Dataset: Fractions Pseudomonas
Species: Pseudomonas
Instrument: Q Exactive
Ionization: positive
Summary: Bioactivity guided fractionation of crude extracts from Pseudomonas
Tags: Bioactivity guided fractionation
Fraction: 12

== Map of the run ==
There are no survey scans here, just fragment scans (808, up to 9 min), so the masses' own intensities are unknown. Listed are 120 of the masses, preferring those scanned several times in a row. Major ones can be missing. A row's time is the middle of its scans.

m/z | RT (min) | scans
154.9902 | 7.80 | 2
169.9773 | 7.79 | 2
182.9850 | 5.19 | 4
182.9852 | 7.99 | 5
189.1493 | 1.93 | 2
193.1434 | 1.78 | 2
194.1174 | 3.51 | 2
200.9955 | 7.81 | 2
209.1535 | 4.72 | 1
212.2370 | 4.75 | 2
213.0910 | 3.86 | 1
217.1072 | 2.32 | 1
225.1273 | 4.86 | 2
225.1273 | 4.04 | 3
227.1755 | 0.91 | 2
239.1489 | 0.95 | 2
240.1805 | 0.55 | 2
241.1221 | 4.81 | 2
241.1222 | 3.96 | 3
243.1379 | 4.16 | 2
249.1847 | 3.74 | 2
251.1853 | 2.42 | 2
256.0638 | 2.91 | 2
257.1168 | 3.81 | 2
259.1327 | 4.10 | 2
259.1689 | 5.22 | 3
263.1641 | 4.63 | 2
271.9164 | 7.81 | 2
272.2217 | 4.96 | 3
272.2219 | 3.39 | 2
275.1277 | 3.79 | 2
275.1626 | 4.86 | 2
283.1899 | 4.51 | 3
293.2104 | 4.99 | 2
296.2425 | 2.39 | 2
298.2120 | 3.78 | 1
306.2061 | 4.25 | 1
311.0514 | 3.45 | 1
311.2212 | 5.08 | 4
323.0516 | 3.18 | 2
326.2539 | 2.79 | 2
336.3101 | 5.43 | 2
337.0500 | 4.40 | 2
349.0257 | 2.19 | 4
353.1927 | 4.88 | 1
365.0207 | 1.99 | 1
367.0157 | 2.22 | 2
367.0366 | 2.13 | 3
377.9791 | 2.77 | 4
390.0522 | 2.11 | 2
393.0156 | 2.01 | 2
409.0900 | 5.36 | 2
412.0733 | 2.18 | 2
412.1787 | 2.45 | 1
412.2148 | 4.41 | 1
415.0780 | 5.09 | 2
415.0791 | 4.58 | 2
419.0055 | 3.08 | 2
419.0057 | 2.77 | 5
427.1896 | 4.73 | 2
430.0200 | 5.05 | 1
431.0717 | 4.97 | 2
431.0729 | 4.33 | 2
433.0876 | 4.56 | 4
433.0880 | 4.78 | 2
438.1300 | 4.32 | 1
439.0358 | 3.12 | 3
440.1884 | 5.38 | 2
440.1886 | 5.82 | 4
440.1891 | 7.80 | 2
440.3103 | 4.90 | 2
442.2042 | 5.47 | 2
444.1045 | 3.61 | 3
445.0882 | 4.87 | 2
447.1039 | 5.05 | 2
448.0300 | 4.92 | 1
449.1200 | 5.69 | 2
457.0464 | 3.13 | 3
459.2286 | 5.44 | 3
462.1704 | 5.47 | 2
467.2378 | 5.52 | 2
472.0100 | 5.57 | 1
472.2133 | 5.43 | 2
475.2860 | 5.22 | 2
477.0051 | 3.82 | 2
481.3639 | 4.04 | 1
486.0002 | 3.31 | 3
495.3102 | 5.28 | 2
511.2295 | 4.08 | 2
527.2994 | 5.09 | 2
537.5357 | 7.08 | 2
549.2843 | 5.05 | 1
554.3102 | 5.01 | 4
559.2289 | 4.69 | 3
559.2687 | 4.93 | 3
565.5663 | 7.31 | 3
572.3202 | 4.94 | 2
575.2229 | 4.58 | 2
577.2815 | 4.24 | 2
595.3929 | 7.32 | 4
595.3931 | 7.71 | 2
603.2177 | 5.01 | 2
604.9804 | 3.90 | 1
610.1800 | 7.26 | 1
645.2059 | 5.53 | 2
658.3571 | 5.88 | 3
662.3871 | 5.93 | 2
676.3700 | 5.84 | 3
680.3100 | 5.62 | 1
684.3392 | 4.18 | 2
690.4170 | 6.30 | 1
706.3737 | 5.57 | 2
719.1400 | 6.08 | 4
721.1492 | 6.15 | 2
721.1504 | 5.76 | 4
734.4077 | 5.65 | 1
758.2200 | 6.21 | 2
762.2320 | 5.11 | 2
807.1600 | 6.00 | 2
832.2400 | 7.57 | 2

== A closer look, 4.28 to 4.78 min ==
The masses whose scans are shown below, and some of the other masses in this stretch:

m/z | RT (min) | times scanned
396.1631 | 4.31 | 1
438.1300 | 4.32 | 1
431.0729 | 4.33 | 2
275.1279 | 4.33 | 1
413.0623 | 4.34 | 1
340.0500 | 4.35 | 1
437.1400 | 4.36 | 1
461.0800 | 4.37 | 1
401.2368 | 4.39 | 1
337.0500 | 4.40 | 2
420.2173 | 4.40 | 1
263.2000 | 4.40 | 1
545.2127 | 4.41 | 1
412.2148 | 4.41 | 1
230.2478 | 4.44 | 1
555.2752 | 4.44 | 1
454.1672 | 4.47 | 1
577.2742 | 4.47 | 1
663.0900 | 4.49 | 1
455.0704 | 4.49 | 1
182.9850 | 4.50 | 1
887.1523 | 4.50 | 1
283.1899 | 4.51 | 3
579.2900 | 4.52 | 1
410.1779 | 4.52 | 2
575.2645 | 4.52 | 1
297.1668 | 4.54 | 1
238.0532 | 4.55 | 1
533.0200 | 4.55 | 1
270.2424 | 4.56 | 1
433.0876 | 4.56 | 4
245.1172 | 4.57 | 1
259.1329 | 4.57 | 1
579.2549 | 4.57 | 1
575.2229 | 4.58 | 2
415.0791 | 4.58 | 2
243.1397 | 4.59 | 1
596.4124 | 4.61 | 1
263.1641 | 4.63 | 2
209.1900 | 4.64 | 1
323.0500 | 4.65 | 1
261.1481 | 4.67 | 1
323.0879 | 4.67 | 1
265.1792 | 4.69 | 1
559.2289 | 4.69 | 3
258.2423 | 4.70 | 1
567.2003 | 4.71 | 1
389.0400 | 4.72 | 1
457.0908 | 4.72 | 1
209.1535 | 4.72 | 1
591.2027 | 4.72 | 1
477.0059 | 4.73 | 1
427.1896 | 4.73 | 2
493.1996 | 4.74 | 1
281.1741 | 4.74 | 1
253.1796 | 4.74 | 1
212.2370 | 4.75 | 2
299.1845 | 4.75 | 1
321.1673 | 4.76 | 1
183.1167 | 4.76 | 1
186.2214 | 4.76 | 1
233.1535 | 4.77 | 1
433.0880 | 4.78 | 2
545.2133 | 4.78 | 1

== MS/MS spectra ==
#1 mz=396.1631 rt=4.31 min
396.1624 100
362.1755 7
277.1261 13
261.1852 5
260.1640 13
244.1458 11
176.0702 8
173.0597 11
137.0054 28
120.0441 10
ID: Ion C23H26NO3S+, likely [M+H]+ of C23H25NO3S; structure open.
Peaks:
  396.1624 = precursor
  362.1755 = C23H24NO3+ loss of H2S
  277.1261 = C16H21O2S+
  260.1640 = C16H22NO2+
  244.1458 = C16H20O2+•
  176.0702 = C10H10NO2+
  173.0597 = C11H9O2+
  137.0054 = C7H5OS+
  120.0441 = C7H6NO+

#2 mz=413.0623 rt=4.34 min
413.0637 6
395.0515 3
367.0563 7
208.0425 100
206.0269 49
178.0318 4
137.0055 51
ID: Reads as iron adduct ion (FeC12H23NO11+).

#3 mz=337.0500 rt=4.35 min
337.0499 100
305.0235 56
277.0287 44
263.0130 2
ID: Losses from the precursor: CH4O to 305.0235, C2H4O2 to 277.0287. Candidate ion formulas, none certain: C12H18O7PS+, score 0.45; C17H14NaO4S+, score 0.29; C16H15Cl2N2O2+, score 0.24. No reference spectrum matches.

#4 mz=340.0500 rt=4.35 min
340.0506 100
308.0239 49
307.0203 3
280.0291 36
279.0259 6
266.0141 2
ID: Ion formula probably C16H16Cl2NO3+.
Peaks:
  340.0506 = precursor
  308.0239 = C15H12Cl2NO2+ loss of CH4O
  280.0291 = C14H12Cl2NO+ loss of C2H4O2
Candidates for C16H15Cl2NO3 [M+H]+, with the chance of each:
  CCN1C(=O)C(=Cc2ccc(Cl)c(Cl)c2)C(C(=O)OC)=C1C (0.20)
  CCN1C(=O)C(=Cc2c(Cl)cccc2Cl)C(C(=O)OC)=C1C (0.05)
  not listed (0.75)

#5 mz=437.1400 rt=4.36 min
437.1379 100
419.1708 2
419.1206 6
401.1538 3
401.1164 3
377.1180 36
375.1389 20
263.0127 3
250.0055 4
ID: Losses from the precursor: C2H4O2 to 377.1180. Candidate ion formulas, none certain: C25H22FO6+, score 0.32; C16H25N2O12+, score 0.24. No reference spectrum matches.

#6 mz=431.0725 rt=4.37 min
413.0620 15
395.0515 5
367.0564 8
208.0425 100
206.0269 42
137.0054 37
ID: Ion C20H19N2O5S2+, likely [M+H]+ of C20H18N2O5S2; structure open.
Peaks:
  413.0620 = C20H17N2O4S2+ loss of H2O
  395.0515 = C20H15N2O3S2+ loss of 2 H2O
  367.0564 = C19H15N2O2S2+ loss of CH2O2 + H2O
  208.0425 = C10H10NO2S+
  206.0269 = C10H8NO2S+
  137.0054 = C7H5OS+

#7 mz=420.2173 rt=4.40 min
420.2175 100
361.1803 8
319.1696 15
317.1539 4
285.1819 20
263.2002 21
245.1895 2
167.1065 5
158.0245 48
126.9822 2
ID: Candidate ion formulas, none certain: C21H35NNaO4S+, score 0.08. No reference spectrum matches.

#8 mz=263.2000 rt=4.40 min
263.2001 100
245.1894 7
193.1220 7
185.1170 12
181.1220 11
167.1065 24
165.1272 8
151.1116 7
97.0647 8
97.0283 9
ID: Ion formula C17H27O2+; adduct and structure open.
Peaks:
  263.2001 = precursor
  245.1894 = C17H25O+ loss of H2O
  193.1220 = C12H17O2+ loss of C5H10
  181.1220 = C11H17O2+ loss of C6H10
  167.1065 = C10H15O2+ loss of C7H12
  165.1272 = C11H17O+ loss of C6H10O
  151.1116 = C10H15O+
  97.0647 = C6H9O+
  97.0283 = C5H5O2+

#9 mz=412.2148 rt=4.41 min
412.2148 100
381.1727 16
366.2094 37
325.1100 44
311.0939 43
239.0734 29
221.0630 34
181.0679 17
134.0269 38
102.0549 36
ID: Ion C21H34NO5S+, likely [M+H]+ of C21H33NO5S; structure open.
Peaks:
  412.2148 = precursor
  381.1727 = C20H29O5S+ loss of CH5N
  366.2094 = C20H32NO3S+ loss of CH2O2
  325.1100 = C16H21O5S+ loss of C5H13N
  311.0939 = C15H19O5S+
  239.0734 = C12H15O3S+
  221.0630 = C12H13O2S+
  181.0679 = C10H13OS+
  134.0269 = C4H8NO2S+
  102.0549 = C4H8NO2+

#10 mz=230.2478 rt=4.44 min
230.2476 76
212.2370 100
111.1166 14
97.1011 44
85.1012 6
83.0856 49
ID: Ion C14H32NO+, likely [M+H]+ of C14H31NO; structure open.
Peaks:
  230.2476 = precursor
  212.2370 = C14H30N+ loss of H2O
  111.1166 = C8H15+
  97.1011 = C7H13+
  85.1012 = C6H13+
  83.0856 = C6H11+

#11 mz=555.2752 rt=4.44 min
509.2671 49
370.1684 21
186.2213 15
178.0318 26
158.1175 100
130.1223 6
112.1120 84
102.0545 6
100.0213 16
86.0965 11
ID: Low-mass fragments fit 158.1175 C8H16NO2+, 112.1120 C7H14N+, 102.0545 C4H8NO2+, 86.0965 C5H12N+. Candidate ion formulas, none certain: C27H43N2O8S+, score 0.13. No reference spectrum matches.

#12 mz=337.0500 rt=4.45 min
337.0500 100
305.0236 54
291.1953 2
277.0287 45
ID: Losses from the precursor: CH4O to 305.0236, C2H4O2 to 277.0287. Candidate ion formulas, none certain: C16H15Cl2N2O2+, score 0.51; C17H14NaO4S+, score 0.09. The first would be C16H14Cl2N2O2 as [M+H]+. If C16H15Cl2N2O2+: peaks explained: 305.0236 C15H11Cl2N2O+, 277.0287 C14H11Cl2N2+. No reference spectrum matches.

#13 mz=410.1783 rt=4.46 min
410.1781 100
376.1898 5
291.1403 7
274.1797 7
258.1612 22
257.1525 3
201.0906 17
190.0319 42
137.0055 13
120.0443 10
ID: Ion C24H28NO3S+, likely [M+H]+ of C24H27NO3S; structure open.
Peaks:
  410.1781 = precursor
  376.1898 = C24H26NO3+ loss of H2S
  291.1403 = C17H23O2S+
  274.1797 = C17H24NO2+
  258.1612 = C17H22O2+•
  257.1525 = C17H21O2+
  201.0906 = C13H13O2+
  190.0319 = C10H8NOS+
  137.0055 = C7H5OS+
  120.0443 = C7H6NO+

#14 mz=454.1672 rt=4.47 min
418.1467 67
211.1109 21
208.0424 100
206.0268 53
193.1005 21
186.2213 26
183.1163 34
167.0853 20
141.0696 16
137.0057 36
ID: Losses from the precursor: 2 H2O to 418.1467. Candidate ion formulas, none certain: C25H28NO5S+, score 0.59. The first would be C25H27NO5S as [M+H]+. If C25H28NO5S+: fragments: 418.1467 C25H24NO3S+, 211.1109 C15H15O+, 208.0424 C10H10NO2S+, 206.0268 C10H8NO2S+, 193.1005 C15H13+, 183.1163 C14H15+, 167.0853 C13H11+, 141.0696 C11H9+, 137.0057 C7H5OS+. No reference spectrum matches.

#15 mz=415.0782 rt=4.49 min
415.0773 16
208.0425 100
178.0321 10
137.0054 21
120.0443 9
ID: Ion formula probably C20H19N2O4S2+.
Peaks:
  415.0773 = precursor
  208.0425 = C10H10NO2S+
  178.0321 = C9H8NOS+
  137.0054 = C7H5OS+
  120.0443 = C7H6NO+

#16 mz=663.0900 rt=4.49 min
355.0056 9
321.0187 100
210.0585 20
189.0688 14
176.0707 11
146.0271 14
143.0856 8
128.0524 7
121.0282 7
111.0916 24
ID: Low-mass fragments fit 143.0856 C11H11+, 111.0916 C6H11N2+. No confident formula. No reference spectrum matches.

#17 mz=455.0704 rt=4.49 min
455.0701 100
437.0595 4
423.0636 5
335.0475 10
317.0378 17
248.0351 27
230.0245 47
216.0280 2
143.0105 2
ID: Ion formula C20H20N2NaO5S2+; adduct and structure open. Another ion of the same compound would help confirm this.
Peaks:
  455.0701 = precursor
  437.0595 = C20H18N2NaO4S2+ loss of H2O
  143.0105 = C7H4NaO2+

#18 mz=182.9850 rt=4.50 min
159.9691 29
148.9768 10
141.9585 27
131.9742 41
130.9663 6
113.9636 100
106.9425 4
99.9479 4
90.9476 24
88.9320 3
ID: Reads as inorganic or metal-containing ion.

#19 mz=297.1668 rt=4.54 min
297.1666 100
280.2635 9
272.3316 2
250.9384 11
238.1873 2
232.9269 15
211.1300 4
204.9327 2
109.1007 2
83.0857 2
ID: Ion formula C14H26NaO5+; adduct and structure open. Another ion of the same compound would help confirm this.

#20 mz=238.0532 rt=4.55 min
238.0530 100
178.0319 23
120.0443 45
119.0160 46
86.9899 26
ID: Ion C11H12NO3S+, likely [M+H]+ of C11H11NO3S; structure open.
Peaks:
  238.0530 = precursor
  178.0319 = C9H8NOS+ loss of C2H4O2
  120.0443 = C7H6NO+
  119.0160 = C4H7O2S+
  86.9899 = C3H3OS+
Candidates for C11H11NO3S [M+H]+, with the chance of each:
  COC(=O)C1CSC(c2ccccc2O)=N1 (0.46)
  not listed (0.54)

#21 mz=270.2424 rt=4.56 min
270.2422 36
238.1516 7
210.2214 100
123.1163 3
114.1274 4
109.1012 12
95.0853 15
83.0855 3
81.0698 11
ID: Ion C16H32NO2+, likely [M+H]+ of C16H31NO2; structure open.
Peaks:
  270.2422 = precursor
  210.2214 = C14H28N+ loss of C2H4O2
  109.1012 = C8H13+
  95.0853 = C7H11+
  81.0698 = C6H9+

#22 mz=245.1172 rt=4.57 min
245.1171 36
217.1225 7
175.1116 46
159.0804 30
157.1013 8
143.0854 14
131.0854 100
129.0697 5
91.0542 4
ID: Ion formula C15H17O3+; adduct and structure open.
Peaks:
  245.1171 = precursor
  217.1225 = C14H17O2+ loss of CO
  175.1116 = C12H15O+ loss of C3H2O2
  159.0804 = C11H11O+ loss of C4H6O2
  157.1013 = C12H13+ loss of C3H4O3
  143.0854 = C11H11+
  131.0854 = C10H11+
  129.0697 = C10H9+
  91.0542 = C7H7+

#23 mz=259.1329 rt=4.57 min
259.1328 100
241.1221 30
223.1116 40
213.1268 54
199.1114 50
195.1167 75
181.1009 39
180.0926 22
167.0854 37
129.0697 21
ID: Ion formula C16H19O3+; adduct and structure open.
Peaks:
  259.1328 = precursor
  241.1221 = C16H17O2+ loss of H2O
  223.1116 = C16H15O+ loss of 2 H2O
  213.1268 = C15H17O+ loss of CH2O2
  199.1114 = C14H15O+ loss of C2H4O2
  195.1167 = C15H15+ loss of CH2O2 + H2O
  181.1009 = C14H13+ loss of C2H6O3
  180.0926 = C14H12+•
  167.0854 = C13H11+ loss of C3H8O3
  129.0697 = C10H9+

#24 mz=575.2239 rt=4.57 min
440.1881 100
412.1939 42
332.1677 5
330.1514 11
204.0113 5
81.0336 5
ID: Candidate ion formulas, none certain: C29H39N2O6S2+, score 0.15. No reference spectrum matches.

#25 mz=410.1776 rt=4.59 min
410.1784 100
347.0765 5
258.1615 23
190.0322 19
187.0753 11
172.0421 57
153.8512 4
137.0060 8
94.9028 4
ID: Ion C24H28NO3S+, likely [M+H]+ of C24H27NO3S; structure open. This scan alone may not settle the call.
Peaks:
  410.1784 = precursor
  258.1615 = C17H22O2+•
  190.0322 = C10H8NOS+
  187.0753 = C12H11O2+
  172.0421 = C7H10NO2S+
  137.0060 = C7H5OS+

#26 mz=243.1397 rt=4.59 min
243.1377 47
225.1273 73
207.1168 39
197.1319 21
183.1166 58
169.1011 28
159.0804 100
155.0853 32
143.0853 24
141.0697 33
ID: Low-mass fragments fit 169.1011 C13H13+, 141.0697 C11H9+. No confident formula. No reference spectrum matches.

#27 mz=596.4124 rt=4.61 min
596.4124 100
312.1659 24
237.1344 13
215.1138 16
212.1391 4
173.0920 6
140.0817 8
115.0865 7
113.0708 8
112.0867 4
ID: Low-mass fragments fit 173.0920 C7H13N2O3+, 140.0817 C6H10N3O+, 115.0865 C5H11N2O+, 113.0708 C5H9N2O+, 112.0867 C5H10N3+. No confident formula. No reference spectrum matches.

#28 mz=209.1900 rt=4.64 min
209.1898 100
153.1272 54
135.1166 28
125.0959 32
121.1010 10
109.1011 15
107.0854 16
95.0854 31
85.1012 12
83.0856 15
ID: Ion formula C14H25O+; adduct and structure open.
Peaks:
  209.1898 = precursor
  153.1272 = C10H17O+ loss of C4H8
  135.1166 = C10H15+ loss of C4H10O
  125.0959 = C8H13O+ loss of C6H12
  121.1010 = C9H13+ loss of C5H12O
  109.1011 = C8H13+
  107.0854 = C8H11+
  95.0854 = C7H11+
  85.1012 = C6H13+
  83.0856 = C6H11+

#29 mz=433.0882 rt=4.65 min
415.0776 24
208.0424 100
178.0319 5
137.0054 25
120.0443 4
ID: Ion C20H21N2O5S2+, likely [M+H]+ of C20H20N2O5S2; structure open. Likely class: Phenols.
Peaks:
  415.0776 = C20H19N2O4S2+ loss of H2O
  208.0424 = C10H10NO2S+
  178.0319 = C9H8NOS+
  137.0054 = C7H5OS+

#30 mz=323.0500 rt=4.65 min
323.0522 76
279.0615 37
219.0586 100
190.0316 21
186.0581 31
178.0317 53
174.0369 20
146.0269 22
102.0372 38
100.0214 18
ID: Likely CN1C(C(=O)O)CSC1c1csc(-c2ccccc2O)n1 (C14H14N2O3S2, [M+H]+).
Peaks:
  323.0522 = precursor
  279.0615 = C13H15N2OS2+ loss of CO2
  219.0586 = C11H11N2OS+
  190.0316 = C10H8NOS+
  186.0581 = C8H12NO2S+
  178.0317 = C9H8NOS+ (piece *c1csc(-c2ccccc2O)n1)
  174.0369 = C10H8NS+
  146.0269 = C5H8NO2S+ (piece *C1SCC(C(=O)O)N1C)
  102.0372 = C4H8NS+
  100.0214 = C4H6NS+
Candidates for C14H14N2O3S2 [M+H]+, with the chance of each:
  CN1C(C(=O)O)CSC1c1csc(-c2ccccc2O)n1 (0.71)
  not listed (0.29)

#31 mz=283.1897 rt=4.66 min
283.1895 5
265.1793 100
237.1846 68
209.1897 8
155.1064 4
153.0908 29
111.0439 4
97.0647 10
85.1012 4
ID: Ion C16H27O4+, likely [M+H]+ of C16H26O4; structure open.
Peaks:
  283.1895 = precursor
  265.1793 = C16H25O3+ loss of H2O
  237.1846 = C15H25O2+ loss of CH2O2
  209.1897 = C14H25O+ loss of C2H2O3
  153.0908 = C9H13O2+
  97.0647 = C6H9O+
  85.1012 = C6H13+

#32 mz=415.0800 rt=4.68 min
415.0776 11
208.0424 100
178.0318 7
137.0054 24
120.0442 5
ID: Ion formula probably C20H19N2O4S2+.
Peaks:
  415.0776 = precursor
  208.0424 = C10H10NO2S+
  178.0318 = C9H8NOS+
  137.0054 = C7H5OS+
  120.0442 = C7H6NO+

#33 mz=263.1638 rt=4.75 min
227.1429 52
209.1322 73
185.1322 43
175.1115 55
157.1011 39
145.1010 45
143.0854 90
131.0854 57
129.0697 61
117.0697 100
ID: Ion formula C16H23O3+; adduct and structure open.
Peaks:
  227.1429 = C16H19O+ loss of 2 H2O
  209.1322 = C16H17+ loss of 3 H2O
  185.1322 = C14H17+ loss of C2H6O3
  175.1115 = C12H15O+ loss of C4H8O2
  157.1011 = C12H13+
  145.1010 = C11H13+
  143.0854 = C11H11+
  131.0854 = C10H11+
  129.0697 = C10H9+
  117.0697 = C9H9+

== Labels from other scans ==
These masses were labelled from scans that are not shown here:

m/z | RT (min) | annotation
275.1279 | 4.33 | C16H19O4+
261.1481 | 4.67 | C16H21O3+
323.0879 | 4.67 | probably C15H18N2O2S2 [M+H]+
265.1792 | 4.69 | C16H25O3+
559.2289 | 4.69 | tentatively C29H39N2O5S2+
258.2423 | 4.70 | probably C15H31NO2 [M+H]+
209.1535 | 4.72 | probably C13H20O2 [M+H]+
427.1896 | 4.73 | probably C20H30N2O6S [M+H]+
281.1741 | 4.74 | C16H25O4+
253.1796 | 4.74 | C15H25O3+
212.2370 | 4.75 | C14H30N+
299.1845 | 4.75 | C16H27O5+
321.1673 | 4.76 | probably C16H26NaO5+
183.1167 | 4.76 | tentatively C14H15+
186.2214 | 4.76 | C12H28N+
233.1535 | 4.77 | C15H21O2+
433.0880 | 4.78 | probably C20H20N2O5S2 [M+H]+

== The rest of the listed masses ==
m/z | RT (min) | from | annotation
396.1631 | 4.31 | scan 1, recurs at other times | probably C23H25NO3S [M+H]+ (perhaps background, or a peak's tail)
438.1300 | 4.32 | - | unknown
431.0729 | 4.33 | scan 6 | probably C20H18N2O5S2 [M+H]+
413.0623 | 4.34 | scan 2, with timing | probably [M+H-H2O]+ of the molecule that gives 431.0729 (C20H18N2O5S2)
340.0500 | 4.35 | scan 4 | tentatively C16H16Cl2NO3+
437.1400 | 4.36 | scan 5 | unknown
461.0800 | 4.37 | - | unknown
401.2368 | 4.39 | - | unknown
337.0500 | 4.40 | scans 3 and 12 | unknown
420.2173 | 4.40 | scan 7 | unknown
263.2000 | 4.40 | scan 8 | C17H27O2+
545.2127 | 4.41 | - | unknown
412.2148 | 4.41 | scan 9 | probably C21H33NO5S [M+H]+
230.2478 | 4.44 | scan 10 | probably C14H31NO [M+H]+
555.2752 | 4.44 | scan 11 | unknown
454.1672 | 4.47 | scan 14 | unknown
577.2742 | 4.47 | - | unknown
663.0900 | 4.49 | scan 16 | unknown
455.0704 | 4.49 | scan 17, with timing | probably [M+Na]+ of the molecule that gives 433.0876 (C20H20N2O5S2)
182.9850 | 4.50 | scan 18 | probably an inorganic or metal-containing ion
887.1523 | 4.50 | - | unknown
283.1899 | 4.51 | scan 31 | probably C16H26O4 [M+H]+
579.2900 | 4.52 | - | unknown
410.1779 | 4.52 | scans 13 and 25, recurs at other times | probably C24H27NO3S [M+H]+ (perhaps background, or a peak's tail)
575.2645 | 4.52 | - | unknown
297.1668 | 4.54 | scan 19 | probably C14H26NaO5+
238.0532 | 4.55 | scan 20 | probably C11H11NO3S [M+H]+
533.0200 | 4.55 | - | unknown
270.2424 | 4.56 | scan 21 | probably C16H31NO2 [M+H]+
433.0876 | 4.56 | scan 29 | probably C20H20N2O5S2 [M+H]+
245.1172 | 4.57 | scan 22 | C15H17O3+
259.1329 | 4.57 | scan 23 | C16H19O3+
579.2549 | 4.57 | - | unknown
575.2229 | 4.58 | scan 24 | unknown
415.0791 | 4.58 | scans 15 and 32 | tentatively C20H19N2O4S2+
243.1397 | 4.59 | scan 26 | unknown
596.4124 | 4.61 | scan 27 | unknown
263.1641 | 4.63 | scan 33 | C16H23O3+
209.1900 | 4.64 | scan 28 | C14H25O+
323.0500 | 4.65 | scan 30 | likely CN1C(C(=O)O)CSC1c1csc(-c2ccccc2O)n1, C14H14N2O3S2 [M+H]+
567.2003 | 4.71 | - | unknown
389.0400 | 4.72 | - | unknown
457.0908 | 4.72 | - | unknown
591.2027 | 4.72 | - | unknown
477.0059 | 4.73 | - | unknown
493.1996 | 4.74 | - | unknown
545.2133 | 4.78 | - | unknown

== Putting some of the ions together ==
- At 4.33 min, 2 masses probably come from one molecule, C20H18N2O5S2: 431.0729 [M+H]+ and 413.0623 [M+H-H2O]+.
- At 4.56 min, 2 masses probably come from one molecule, C20H20N2O5S2: 433.0876 [M+H]+ and 455.0704 [M+Na]+.